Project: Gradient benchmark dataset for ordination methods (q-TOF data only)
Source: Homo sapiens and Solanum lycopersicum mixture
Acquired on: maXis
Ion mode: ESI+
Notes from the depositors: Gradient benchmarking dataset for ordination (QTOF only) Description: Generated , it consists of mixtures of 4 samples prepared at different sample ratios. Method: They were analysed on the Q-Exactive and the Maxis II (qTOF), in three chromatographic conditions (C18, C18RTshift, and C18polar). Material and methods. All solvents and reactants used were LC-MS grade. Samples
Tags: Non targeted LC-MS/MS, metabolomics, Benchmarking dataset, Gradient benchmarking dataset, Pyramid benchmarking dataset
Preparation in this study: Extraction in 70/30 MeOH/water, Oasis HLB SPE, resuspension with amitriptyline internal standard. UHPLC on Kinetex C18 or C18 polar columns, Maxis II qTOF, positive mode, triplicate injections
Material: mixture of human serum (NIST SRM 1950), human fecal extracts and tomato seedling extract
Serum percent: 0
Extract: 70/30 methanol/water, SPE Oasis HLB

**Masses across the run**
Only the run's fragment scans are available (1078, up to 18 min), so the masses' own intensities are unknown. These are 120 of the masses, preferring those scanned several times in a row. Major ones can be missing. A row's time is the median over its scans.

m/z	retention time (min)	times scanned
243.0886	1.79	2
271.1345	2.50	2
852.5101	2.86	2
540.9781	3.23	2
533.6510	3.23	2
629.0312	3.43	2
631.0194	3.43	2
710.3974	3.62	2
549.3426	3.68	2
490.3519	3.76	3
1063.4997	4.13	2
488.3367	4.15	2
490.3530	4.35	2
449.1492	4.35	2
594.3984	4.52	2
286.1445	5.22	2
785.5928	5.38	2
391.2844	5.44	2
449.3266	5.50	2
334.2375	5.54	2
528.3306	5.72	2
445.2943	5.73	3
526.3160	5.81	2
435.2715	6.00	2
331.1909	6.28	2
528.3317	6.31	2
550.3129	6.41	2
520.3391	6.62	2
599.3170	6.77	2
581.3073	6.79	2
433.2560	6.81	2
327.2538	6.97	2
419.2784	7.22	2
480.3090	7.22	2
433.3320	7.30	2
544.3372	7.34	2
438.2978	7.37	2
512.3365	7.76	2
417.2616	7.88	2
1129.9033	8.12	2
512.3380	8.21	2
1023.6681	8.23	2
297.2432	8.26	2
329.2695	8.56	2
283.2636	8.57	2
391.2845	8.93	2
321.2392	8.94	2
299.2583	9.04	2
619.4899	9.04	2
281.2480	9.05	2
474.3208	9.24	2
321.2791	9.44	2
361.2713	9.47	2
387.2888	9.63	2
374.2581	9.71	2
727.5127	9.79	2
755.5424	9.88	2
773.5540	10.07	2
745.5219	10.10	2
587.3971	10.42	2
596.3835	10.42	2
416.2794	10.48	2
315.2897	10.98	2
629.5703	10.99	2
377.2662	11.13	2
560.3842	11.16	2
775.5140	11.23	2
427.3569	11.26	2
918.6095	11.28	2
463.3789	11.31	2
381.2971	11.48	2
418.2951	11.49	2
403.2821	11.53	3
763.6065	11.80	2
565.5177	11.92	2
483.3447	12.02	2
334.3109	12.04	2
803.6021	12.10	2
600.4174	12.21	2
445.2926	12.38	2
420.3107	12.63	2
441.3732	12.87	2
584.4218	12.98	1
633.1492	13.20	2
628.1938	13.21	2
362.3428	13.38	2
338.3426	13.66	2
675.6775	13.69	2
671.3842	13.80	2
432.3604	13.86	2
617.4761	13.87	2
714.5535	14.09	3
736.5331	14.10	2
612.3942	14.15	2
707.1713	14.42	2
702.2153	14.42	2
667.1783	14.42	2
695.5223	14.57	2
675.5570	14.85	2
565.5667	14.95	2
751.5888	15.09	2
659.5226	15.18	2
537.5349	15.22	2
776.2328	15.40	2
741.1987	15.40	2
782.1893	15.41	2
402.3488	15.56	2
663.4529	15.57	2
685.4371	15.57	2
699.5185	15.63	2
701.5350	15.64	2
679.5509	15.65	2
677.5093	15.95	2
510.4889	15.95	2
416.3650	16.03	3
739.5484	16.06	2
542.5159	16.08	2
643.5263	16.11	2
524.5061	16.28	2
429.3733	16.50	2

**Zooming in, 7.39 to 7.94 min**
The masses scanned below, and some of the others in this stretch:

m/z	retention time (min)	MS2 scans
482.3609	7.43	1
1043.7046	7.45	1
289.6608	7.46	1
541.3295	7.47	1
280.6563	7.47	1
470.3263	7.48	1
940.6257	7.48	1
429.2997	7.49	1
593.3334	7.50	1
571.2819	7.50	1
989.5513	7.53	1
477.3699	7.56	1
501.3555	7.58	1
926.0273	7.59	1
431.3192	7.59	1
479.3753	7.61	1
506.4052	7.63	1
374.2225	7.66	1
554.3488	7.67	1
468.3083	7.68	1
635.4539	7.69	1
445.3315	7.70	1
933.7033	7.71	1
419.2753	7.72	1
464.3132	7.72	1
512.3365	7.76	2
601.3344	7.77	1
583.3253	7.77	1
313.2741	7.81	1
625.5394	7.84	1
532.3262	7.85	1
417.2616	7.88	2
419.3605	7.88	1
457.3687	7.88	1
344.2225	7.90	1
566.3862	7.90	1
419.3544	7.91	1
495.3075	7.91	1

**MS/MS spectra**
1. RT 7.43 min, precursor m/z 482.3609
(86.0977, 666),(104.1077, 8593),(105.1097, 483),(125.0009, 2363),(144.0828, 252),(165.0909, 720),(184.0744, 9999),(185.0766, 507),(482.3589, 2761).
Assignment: Likely the lipid LPC O-16:0 (C24H52NO6P, [M+H]+). (p = 0.90).
Peak assignments:
  482.3589 = precursor
  184.0744 = C5H15NO4P+
  165.0909 = C10H13O2+
  125.0009 = C2H6O4P+
  104.1077 = C5H14NO+
  86.0977 = C5H12N+

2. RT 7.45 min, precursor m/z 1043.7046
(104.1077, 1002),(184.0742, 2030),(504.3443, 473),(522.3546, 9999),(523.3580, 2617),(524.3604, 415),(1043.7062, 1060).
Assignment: The ion is C52H105N2O14P2+. Some main peaks are unassigned, so the spectrum may be mixed.

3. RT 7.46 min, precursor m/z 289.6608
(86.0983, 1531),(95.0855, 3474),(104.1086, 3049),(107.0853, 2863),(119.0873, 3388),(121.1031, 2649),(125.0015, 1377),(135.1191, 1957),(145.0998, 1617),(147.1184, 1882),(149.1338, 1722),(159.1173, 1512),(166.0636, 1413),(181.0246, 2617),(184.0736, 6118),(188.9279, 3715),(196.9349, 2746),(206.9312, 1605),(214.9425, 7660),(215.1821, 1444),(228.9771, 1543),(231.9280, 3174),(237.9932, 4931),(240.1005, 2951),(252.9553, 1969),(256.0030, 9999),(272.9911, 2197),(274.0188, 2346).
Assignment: Not annotated.

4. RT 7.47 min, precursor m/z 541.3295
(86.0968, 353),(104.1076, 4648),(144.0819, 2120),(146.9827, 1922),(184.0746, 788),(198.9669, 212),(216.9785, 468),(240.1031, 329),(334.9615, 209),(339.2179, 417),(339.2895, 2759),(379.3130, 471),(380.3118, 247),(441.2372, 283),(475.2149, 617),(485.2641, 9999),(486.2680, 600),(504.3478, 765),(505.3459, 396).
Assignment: By mass alone: 144.0819 C10H10N+, 104.1076 C5H14NO+. Often a marker: 104.1076 (choline); isomers are possible.

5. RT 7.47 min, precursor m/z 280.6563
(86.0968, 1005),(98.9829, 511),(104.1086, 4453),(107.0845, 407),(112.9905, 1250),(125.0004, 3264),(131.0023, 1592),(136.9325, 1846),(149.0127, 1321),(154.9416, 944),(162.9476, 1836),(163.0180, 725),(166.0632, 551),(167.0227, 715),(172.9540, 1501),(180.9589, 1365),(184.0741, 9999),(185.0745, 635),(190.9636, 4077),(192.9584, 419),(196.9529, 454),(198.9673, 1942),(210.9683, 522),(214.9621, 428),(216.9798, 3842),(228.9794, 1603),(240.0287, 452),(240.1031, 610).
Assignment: No annotation.

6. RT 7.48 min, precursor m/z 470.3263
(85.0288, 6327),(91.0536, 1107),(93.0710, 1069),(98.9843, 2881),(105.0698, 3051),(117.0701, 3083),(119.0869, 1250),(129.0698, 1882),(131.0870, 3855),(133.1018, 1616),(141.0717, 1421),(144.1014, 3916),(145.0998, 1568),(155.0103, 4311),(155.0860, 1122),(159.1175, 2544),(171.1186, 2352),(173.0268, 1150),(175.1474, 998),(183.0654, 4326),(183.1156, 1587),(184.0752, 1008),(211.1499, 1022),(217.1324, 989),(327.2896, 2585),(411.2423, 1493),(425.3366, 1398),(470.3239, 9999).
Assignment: By mass alone: 171.1186 C13H15+, 159.1175 C12H15+, 155.0860 C12H11+, 141.0717 C11H9+, 133.1018 C10H13+, 131.0870 C10H11+, 119.0869 C9H11+, 117.0701 C9H9+, 105.0698 C8H9+, 93.0710 C7H9+, 85.0288 C4H5O2+.

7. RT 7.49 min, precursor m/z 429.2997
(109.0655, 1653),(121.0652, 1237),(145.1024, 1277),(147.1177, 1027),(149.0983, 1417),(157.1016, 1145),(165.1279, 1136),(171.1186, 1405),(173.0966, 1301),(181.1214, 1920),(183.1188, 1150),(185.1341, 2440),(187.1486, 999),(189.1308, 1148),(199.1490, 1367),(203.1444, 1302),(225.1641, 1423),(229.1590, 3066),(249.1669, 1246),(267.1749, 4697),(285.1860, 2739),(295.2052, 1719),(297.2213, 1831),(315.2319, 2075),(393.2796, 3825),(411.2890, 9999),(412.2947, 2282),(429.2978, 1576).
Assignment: Likely formula C27H40O4 ([M+H]+, ion C27H41O4+). (p = 0.90).
Peak assignments:
  429.2978 = precursor
  411.2890 = C27H39O3+ loss of H2O
  393.2796 = C27H37O2+ loss of 2 H2O
  315.2319 = C21H31O2+
  297.2213 = C21H29O+
  285.1860 = C19H25O2+
  267.1749 = C19H23O+
  229.1590 = C16H21O+
  225.1641 = C17H21+
  203.1444 = C14H19O+
  199.1490 = C15H19+
  187.1486 = C14H19+
  185.1341 = C14H17+
  183.1188 = C14H15+
  173.0966 = C12H13O+
  171.1186 = C13H15+
  165.1279 = C11H17O+
  157.1016 = C12H13+
  147.1177 = C11H15+
  145.1024 = C11H13+
  121.0652 = C8H9O+
  109.0655 = C7H9O+

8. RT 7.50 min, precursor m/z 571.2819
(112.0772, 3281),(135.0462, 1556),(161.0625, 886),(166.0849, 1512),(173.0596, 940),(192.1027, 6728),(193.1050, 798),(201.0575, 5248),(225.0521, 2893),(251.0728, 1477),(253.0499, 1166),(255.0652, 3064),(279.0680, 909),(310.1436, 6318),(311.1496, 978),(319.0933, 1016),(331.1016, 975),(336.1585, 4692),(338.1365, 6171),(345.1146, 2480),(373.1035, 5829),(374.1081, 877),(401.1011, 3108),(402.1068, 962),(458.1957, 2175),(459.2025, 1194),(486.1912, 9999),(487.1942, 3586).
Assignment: [M+H]+ of C34H38N2O6; a weak lead is O=C(C1C=CC(c2ccc3c(c2)OCO3)C(C=Cc2ccc3c(c2)OCO3)C1C(=O)N1CCCCC1)N1CCCCC1 or something close to it. (p = 0.51).
Peak assignments:
  486.1912 = C29H28NO6+ loss of C5H11N
  458.1957 = C28H28NO5+
  345.1146 = C22H17O4+
  336.1585 = C18H24O6+•
  319.0933 = C15H15N2O6+
  279.0680 = C17H11O4+
  255.0652 = C15H11O4+
  253.0499 = C15H9O4+
  251.0728 = C16H11O3+
  225.0521 = C9H9N2O5+
  192.1027 = C11H14NO2+
  173.0596 = C11H9O2+
  112.0772 = C6H10NO+
Candidates for C34H38N2O6 [M+H]+, with the chance of each:
  O=C(C1C=CC(c2ccc3c(c2)OCO3)C(C=Cc2ccc3c(c2)OCO3)C1C(=O)N1CCCCC1)N1CCCCC1, p=0.16
  O=C(C1C=CC(c2ccc3c(c2)OCO3)C(C(=O)N2CCCCC2)C1C=Cc1ccc2c(c1)OCO2)N1CCCCC1, p=0.13
  Pipercyclobutanamide A(rel), O=C(C=CC1C(C=Cc2ccc3c(c2)OCO3)C(C(=O)N2CCCCC2)C1c1ccc2c(c1)OCO2)N1CCCCC1, p=0.05
  O=C(C=CC1C(c2ccc3c(c2)OCO3)C=CC(C(=O)N2CCCCC2)C1c1ccc2c(c1)OCO2)N1CCCCC1, p=0.05
  O=C(C1C(C=Cc2ccc3c(c2)OCO3)C(C=Cc2ccc3c(c2)OCO3)C1C(=O)N1CCCCC1)N1CCCCC1, p=0.03
  not listed, p=0.58

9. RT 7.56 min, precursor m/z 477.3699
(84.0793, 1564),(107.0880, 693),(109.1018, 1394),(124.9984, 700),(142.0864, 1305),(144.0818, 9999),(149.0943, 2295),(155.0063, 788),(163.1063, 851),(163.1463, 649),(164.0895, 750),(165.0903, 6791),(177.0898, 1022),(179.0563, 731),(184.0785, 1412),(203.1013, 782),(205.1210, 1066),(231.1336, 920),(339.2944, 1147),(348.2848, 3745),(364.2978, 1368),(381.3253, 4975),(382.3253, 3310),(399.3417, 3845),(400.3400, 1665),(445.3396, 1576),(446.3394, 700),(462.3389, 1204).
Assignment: By mass alone: 144.0818 C10H10N+, 109.1018 C8H13+.

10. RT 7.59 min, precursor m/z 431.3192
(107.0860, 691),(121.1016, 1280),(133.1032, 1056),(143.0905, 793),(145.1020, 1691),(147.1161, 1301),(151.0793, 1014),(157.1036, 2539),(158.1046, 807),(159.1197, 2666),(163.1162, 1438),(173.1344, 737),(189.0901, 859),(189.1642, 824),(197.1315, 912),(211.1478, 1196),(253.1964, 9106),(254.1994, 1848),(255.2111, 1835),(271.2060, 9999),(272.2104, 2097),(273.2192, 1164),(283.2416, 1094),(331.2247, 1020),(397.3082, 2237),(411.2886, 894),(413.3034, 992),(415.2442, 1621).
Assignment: By mass alone: 173.1344 C13H17+, 145.1020 C11H13+, 121.1016 C9H13+, 107.0860 C8H11+.

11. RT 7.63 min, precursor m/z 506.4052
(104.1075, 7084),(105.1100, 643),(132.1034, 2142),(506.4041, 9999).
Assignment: Formula candidates: C27H56NO7+, score 0.59. By mass alone: 132.1034 C6H14NO2+, 104.1075 C5H14NO+. Often a marker: 104.1075 (choline); isomers are possible.

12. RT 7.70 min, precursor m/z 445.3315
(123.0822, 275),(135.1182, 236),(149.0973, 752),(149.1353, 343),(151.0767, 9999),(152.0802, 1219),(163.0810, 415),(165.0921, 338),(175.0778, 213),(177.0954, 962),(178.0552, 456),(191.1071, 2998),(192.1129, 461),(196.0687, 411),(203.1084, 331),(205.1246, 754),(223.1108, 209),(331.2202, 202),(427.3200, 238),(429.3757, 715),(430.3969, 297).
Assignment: Likely formula C28H44O4 ([M+H]+, ion C28H45O4+). (p = 0.86). Likely class: Prenol lipids.
Peak assignments:
  205.1246 = C13H17O2+
  191.1071 = C12H15O2+
  151.0767 = C9H11O2+
  149.0973 = C10H13O+

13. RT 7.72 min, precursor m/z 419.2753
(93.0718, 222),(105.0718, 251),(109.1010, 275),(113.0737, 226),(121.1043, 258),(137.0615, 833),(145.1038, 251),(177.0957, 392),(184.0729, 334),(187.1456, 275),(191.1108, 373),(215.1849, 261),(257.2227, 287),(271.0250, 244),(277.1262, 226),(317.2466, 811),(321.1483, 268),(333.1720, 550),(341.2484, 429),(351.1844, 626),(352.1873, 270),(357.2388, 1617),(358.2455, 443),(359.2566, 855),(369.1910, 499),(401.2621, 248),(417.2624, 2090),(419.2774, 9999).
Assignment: Best ion formula, uncertain: C23H40NaO5+. This scan alone may not settle the call.

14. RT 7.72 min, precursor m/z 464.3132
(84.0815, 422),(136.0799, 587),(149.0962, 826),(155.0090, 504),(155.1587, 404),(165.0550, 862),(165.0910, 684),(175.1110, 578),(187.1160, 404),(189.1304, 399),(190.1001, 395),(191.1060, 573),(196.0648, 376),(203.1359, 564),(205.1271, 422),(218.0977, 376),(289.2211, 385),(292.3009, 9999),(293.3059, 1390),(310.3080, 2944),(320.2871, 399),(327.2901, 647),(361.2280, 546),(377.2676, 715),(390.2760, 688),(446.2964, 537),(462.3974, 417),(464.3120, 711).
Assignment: Likely the lipid LPE O-18:2 (C23H46NO6P, [M+H]+). (p = 0.76).
Peak assignments:
  464.3120 = precursor
  327.2901 = C20H39O3+
  292.3009 = C20H38N+
  165.0910 = C10H13O2+
  165.0550 = C9H9O3+
  149.0962 = C10H13O+
  84.0815 = C5H10N+

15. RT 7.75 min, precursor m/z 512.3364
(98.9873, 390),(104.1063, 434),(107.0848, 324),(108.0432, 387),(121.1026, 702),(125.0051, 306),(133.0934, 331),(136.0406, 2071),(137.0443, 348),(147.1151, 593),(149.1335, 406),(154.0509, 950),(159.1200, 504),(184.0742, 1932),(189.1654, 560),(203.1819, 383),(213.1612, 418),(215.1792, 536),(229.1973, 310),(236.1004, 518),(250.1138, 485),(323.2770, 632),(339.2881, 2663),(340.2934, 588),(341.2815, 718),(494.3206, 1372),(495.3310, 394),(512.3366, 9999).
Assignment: By mass alone: 149.1335 C11H17+, 121.1026 C9H13+.

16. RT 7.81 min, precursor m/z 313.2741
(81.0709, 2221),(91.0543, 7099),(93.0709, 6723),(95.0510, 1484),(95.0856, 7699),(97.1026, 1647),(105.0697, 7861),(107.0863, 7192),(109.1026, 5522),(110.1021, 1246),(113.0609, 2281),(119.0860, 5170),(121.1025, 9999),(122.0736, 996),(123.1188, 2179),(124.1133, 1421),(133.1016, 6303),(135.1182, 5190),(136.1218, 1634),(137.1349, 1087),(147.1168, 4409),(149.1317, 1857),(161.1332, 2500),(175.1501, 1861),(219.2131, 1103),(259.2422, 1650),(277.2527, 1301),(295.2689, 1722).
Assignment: Likely formula C19H36O3 ([M+H]+, ion C19H37O3+). (p = 0.75).
Peak assignments:
  277.2527 = C19H33O+ loss of 2 H2O
  259.2422 = C19H31+ loss of 3 H2O
  219.2131 = C16H27+
  161.1332 = C12H17+
  147.1168 = C11H15+
  135.1182 = C10H15+
  133.1016 = C10H13+
  121.1025 = C9H13+
  119.0860 = C9H11+
  113.0609 = C6H9O2+
  109.1026 = C8H13+
  107.0863 = C8H11+
  105.0697 = C8H9+
  97.1026 = C7H13+
  95.0856 = C7H11+
  93.0709 = C7H9+
  91.0543 = C7H7+
  81.0709 = C6H9+

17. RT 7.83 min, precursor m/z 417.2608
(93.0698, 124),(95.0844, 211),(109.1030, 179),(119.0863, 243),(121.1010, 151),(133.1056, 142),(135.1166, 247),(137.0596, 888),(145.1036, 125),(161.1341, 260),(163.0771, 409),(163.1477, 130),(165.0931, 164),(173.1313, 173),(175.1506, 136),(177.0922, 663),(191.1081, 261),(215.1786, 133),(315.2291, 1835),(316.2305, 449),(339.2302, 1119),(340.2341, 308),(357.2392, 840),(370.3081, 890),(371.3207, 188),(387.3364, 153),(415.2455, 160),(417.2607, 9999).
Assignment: Best ion formula, uncertain: C23H38NaO5+.

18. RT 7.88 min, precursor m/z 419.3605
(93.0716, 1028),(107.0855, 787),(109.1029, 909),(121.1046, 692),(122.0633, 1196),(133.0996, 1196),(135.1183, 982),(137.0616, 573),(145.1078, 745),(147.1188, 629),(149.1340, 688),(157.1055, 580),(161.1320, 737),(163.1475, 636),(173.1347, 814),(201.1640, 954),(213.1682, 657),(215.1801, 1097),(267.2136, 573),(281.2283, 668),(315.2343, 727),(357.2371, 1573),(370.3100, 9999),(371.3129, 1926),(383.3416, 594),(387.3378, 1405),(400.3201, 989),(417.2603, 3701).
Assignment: Neutral losses: CH4O to 387.3378. By mass alone: 173.1347 C13H17+, 149.1340 C11H17+, 137.0616 C8H9O2+, 135.1183 C10H15+, 109.1029 C8H13+, 107.0855 C8H11+.

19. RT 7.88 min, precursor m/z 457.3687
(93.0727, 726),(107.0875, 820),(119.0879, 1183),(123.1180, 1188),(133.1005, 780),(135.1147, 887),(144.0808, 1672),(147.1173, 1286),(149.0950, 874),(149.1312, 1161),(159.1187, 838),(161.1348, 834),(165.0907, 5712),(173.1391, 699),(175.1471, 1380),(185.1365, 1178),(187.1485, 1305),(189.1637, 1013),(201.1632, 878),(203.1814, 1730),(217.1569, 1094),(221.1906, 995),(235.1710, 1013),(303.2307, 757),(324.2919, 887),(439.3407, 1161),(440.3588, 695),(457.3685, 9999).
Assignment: The ion is C30H49O3+.

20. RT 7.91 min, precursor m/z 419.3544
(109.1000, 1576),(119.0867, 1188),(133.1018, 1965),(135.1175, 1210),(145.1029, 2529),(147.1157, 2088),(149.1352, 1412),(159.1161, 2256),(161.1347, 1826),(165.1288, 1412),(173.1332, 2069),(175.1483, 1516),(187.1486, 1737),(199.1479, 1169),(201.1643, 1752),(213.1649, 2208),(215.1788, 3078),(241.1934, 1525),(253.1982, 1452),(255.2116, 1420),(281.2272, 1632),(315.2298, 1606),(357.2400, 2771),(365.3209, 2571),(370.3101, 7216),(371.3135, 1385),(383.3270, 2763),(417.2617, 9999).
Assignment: The ion is C27H47O3+. This scan alone may not settle the call.

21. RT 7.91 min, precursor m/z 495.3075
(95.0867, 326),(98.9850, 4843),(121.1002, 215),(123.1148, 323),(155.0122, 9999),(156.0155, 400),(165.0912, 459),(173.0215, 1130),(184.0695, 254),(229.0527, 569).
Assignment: Likely formula C24H47O8P ([M+H]+, ion C24H48O8P+). (p = 0.96). Likely class: Glycerophospholipids.
Peak assignments:
  173.0215 = C3H10O6P+
  165.0912 = C10H13O2+
  155.0122 = C3H8O5P+
  98.9850 = H4O4P+

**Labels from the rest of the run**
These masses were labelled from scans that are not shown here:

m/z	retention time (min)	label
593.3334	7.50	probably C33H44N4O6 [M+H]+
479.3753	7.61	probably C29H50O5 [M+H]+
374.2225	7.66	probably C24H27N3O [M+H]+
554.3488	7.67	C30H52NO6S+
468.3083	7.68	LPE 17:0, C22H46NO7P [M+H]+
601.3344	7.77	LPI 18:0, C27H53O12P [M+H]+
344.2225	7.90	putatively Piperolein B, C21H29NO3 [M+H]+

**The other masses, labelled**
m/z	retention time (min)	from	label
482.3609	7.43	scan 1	likely LPC O-16:0, C24H52NO6P [M+H]+
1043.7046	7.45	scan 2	probably C52H105N2O14P2+ (the spectrum may be mixed)
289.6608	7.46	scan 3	not assigned
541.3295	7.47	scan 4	not assigned
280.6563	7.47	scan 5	not assigned
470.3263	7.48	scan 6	not assigned
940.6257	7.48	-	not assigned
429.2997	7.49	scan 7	probably C27H40O4 [M+H]+
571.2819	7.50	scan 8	tentatively O=C(C1C=CC(c2ccc3c(c2)OCO3)C(C=Cc2ccc3c(c2)OCO3)C1C(=O)N1CCCCC1)N1CCCCC1 or an isomer, C34H38N2O6 [M+H]+
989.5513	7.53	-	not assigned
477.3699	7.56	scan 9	not assigned
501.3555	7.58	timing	probably [M+Na]+ of the molecule that gives 479.3753 (C29H50O5)
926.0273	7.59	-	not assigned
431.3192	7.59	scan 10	not assigned
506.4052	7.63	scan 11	not assigned
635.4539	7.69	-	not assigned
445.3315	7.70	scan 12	probably C28H44O4 [M+H]+
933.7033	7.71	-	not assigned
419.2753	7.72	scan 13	tentatively C23H40NaO5+
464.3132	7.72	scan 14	likely LPE O-18:2, C23H46NO6P [M+H]+
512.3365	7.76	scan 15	not assigned
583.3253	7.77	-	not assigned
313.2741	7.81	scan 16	probably C19H36O3 [M+H]+
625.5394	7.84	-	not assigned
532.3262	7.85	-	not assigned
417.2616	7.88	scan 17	tentatively C23H38NaO5+
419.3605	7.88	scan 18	not assigned
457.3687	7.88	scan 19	probably C30H49O3+
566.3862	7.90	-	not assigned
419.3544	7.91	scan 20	probably C27H47O3+
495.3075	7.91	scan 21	probably C24H47O8P [M+H]+

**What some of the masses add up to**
- At 7.61 min, 2 masses probably come from one molecule, C29H50O5: 479.3753 [M+H]+ and 501.3555 [M+Na]+.